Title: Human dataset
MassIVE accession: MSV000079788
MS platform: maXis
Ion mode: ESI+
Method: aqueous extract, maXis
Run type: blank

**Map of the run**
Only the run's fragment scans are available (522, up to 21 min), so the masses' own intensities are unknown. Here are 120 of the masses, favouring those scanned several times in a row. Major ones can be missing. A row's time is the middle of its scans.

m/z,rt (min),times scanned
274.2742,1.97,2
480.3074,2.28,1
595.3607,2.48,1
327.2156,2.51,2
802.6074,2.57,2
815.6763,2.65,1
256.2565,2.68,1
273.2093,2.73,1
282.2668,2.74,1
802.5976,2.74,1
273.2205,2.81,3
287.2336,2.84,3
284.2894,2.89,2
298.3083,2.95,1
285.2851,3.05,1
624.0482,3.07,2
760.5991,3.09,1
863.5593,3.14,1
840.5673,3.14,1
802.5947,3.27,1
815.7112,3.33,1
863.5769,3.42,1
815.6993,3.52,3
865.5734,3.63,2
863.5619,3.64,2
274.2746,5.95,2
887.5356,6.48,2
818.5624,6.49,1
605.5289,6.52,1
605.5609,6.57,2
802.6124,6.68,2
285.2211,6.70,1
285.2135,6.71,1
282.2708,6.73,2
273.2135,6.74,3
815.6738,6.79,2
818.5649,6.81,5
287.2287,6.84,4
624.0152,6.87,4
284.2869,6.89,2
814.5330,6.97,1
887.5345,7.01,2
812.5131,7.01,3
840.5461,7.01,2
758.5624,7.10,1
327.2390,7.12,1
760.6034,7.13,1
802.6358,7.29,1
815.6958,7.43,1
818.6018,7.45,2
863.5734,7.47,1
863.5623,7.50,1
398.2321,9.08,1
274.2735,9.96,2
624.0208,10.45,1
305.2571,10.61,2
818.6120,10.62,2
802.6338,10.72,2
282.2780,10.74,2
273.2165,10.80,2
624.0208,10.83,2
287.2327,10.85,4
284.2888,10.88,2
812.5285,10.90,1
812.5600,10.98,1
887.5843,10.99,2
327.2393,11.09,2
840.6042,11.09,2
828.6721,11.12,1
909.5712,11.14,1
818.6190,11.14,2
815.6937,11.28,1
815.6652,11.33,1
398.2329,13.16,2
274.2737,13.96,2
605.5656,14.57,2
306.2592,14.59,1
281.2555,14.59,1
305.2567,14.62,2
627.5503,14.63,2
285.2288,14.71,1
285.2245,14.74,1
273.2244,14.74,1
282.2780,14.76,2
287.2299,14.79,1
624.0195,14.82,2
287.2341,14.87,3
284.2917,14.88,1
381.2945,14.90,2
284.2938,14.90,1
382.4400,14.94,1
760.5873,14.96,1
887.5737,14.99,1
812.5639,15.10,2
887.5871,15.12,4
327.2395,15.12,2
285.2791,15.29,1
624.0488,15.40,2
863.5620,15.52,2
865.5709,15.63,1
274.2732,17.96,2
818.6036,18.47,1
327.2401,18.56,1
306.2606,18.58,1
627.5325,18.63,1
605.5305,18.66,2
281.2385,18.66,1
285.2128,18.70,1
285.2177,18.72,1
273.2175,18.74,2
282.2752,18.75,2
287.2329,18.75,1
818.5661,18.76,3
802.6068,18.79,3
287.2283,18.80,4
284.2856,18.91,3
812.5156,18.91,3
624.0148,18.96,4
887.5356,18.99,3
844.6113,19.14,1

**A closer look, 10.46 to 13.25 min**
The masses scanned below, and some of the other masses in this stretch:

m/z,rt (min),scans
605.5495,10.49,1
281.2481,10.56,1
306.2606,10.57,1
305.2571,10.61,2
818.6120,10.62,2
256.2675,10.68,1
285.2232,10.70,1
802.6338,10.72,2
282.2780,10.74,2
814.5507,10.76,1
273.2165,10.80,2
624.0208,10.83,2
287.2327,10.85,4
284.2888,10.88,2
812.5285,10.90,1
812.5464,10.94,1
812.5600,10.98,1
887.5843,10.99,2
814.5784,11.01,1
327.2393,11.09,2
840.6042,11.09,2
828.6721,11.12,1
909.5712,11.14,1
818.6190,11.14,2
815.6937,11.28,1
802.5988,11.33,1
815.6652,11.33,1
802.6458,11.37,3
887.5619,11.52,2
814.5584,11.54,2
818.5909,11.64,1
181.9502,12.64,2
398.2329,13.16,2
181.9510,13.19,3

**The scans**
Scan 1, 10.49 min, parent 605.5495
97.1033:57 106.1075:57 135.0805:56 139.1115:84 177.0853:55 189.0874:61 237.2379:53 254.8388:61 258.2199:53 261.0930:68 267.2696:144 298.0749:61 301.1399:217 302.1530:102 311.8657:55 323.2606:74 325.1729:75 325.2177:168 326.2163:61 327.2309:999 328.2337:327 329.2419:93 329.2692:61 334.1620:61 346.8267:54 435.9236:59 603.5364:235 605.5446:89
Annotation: Ion formula probably C39H73O4+.

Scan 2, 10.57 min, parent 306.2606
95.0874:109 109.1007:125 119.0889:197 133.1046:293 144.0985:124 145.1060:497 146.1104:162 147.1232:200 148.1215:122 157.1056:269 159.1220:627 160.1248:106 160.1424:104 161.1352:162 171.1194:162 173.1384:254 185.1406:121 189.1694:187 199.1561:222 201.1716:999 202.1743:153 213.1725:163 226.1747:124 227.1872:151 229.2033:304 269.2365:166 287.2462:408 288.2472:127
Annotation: Fragments with one fitting formula: 147.1232 C5H15N4O+. No confident formula. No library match.

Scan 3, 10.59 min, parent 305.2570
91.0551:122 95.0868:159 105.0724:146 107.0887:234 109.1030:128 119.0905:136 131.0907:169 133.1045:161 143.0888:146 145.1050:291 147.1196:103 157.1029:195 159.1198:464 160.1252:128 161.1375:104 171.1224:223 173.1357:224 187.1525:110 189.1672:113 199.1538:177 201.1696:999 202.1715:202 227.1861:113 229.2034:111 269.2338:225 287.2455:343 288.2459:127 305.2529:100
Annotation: Mass differences fit H2O to 287.2455. Fragments with one fitting formula: 91.0551 C7H7+. No confident formula. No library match.

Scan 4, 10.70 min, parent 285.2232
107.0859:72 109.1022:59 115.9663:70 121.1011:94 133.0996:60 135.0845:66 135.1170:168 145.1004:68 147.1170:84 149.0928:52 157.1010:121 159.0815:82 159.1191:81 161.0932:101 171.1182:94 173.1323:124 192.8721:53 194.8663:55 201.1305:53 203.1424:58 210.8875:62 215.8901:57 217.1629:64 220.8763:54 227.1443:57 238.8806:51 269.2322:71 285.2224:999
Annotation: Ion formula probably C20H29O+. This scan alone may not settle the call.

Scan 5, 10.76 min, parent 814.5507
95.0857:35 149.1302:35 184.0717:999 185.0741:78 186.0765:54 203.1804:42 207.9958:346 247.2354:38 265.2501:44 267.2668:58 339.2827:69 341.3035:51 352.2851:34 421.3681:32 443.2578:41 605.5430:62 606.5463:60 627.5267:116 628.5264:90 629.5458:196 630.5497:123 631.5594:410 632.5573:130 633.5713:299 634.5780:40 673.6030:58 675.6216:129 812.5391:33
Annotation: Composition C42H82NNaO10P+; not identified further.

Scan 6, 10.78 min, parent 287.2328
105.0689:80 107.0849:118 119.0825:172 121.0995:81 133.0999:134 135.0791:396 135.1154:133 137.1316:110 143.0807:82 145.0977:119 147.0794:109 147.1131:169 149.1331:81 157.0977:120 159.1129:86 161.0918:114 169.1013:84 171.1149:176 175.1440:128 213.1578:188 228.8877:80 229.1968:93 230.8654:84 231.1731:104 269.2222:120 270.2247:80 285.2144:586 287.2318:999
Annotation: Formula only (level 4): C15H30N2O3, [M+H]+.

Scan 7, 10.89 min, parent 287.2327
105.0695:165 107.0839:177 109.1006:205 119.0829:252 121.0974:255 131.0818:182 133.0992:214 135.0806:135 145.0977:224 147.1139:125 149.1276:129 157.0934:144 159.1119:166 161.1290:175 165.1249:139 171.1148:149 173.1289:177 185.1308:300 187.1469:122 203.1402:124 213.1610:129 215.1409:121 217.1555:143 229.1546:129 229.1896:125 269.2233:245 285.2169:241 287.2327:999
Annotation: Mass differences fit H2O to 269.2233. Fragments with one fitting formula: 109.1006 C8H13+. No confident formula. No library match.

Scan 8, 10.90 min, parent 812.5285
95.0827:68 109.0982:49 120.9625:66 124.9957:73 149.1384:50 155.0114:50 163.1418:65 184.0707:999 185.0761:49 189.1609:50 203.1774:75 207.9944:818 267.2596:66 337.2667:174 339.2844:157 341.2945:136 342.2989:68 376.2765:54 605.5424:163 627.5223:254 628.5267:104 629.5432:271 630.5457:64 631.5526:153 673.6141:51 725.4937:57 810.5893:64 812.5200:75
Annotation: Ion formula probably C40H79NO13P+.

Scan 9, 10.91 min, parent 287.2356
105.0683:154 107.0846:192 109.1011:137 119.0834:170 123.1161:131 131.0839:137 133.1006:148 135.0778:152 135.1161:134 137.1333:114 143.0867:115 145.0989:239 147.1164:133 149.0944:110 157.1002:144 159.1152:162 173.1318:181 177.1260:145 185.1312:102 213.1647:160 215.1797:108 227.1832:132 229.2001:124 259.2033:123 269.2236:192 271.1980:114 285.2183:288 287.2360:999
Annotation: Mass differences fit H2O to 269.2236, C2H4 to 259.2033. Composition C20H31O+; not identified further.

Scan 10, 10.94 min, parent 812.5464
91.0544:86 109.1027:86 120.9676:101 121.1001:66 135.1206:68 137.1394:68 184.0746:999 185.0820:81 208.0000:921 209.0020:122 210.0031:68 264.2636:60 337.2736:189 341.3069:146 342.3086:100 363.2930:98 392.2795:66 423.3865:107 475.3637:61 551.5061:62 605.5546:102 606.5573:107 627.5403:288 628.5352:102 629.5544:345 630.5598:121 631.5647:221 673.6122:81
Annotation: Probably PS 38:4, C44H78NO10P, as [M+H]+.

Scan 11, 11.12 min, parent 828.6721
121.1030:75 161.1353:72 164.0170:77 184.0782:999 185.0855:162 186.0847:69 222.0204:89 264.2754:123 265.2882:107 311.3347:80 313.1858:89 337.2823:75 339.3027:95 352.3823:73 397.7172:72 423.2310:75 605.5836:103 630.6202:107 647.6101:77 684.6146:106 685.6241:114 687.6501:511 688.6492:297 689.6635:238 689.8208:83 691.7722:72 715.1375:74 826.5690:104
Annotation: Mass differences fit C2H8NO4P to 687.6501. No confident formula. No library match.

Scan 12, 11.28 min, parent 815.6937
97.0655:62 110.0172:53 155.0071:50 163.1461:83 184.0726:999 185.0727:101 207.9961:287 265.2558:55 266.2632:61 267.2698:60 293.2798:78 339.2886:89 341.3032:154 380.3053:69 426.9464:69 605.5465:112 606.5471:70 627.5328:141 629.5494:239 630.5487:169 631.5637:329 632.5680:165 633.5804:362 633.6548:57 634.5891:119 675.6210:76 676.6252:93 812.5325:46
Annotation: SM 42:1;O2, C47H95N2O6P, [M+H]+; sphingomyelin by its class-specific fragments.

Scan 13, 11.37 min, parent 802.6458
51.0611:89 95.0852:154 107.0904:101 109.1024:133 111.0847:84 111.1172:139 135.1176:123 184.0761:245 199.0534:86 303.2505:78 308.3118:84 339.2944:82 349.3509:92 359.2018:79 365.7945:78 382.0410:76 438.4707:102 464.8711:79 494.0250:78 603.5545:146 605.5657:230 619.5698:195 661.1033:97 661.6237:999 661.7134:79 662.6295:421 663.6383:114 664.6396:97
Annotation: Mass differences fit C2H8NO4P to 661.6237. Fragments with one fitting formula: 135.1176 C10H15+, 111.1172 C8H15+, 95.0852 C7H11+. No confident formula. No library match.

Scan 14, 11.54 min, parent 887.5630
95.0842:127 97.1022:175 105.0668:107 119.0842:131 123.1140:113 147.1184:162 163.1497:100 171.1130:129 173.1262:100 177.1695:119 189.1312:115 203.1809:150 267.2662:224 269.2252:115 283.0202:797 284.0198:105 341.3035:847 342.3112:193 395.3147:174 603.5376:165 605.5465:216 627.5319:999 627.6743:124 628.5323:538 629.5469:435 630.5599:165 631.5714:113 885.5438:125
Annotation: Ion formula probably C47H84O13P+. This scan alone may not settle the call.

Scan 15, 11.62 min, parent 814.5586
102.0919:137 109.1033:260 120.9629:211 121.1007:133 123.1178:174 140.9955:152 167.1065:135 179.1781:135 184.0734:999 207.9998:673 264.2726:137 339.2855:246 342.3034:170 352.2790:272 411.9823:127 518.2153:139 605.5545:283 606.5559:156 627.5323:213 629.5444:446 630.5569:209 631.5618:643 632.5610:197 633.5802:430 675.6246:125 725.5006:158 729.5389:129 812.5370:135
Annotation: PS 38:3, C44H80NO10P, [M+H]+; phosphatidylserine by its class-specific fragments.

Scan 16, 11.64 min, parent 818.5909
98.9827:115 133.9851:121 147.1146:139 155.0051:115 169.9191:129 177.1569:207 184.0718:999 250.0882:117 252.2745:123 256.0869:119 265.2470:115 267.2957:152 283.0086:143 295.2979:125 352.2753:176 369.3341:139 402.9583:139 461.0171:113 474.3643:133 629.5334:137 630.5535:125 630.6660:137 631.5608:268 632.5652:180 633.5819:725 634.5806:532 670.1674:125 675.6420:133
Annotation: Fragments are those of a phosphatidylserine. Mass fits PS 38:1, C44H84NO10P, as [M+H]+. Only the total of carbons and double bonds is known.

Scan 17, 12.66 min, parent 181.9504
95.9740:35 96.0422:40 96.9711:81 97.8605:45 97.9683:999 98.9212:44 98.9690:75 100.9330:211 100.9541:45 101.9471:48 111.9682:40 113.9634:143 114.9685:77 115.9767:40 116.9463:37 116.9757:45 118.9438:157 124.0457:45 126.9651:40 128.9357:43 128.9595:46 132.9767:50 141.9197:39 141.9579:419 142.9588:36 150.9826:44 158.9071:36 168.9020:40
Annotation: Reads as inorganic or metal-containing ion.

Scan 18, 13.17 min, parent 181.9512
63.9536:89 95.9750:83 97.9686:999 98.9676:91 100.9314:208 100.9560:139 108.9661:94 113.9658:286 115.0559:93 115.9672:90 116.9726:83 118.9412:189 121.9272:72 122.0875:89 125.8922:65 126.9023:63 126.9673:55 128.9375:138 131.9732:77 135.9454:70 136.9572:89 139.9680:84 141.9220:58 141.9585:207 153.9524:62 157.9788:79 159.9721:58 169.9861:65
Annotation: Reads as inorganic or metal-containing ion.

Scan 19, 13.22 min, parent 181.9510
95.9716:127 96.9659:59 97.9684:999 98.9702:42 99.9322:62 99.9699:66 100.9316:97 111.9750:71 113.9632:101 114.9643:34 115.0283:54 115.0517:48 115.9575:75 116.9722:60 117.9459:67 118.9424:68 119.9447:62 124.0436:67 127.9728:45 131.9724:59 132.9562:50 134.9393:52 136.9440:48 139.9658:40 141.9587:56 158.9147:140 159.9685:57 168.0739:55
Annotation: Reads as inorganic or metal-containing ion.

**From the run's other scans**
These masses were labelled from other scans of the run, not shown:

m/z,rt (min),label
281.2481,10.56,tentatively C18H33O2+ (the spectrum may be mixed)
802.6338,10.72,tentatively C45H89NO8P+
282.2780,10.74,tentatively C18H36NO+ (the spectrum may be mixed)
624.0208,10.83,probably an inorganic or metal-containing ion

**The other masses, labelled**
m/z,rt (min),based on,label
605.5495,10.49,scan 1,tentatively C39H73O4+
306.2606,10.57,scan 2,unknown
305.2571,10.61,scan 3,unknown
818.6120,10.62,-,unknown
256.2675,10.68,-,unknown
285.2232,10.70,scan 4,tentatively C20H29O+
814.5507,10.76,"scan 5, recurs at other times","C42H82NNaO10P+ (perhaps background, or a peak's tail)"
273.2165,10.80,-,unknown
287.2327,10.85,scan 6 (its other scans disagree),probably C15H30N2O3 [M+H]+
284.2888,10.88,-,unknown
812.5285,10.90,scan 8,tentatively C40H79NO13P+
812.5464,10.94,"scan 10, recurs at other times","likely PS 38:4, C44H78NO10P [M+H]+ (perhaps background, or a peak's tail)"
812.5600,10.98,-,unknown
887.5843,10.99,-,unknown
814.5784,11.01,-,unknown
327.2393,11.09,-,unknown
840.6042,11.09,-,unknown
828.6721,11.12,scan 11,unknown
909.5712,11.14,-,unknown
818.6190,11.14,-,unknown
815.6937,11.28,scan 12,"SM 42:1;O2, C47H95N2O6P [M+H]+"
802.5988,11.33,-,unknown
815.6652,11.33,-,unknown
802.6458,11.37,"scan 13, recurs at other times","unknown (perhaps background, or a peak's tail)"
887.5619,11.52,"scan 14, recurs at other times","tentatively C47H84O13P+ (perhaps background, or a peak's tail)"
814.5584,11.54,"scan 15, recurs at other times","PS 38:3, C44H80NO10P [M+H]+ (perhaps background, or a peak's tail)"
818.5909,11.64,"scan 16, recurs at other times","PS 38:1, C44H84NO10P [M+H]+ (perhaps background, or a peak's tail)"
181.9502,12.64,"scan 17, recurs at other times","probably an inorganic or metal-containing ion (perhaps background, or a peak's tail)"
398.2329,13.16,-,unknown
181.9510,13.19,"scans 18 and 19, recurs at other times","probably an inorganic or metal-containing ion (perhaps background, or a peak's tail)"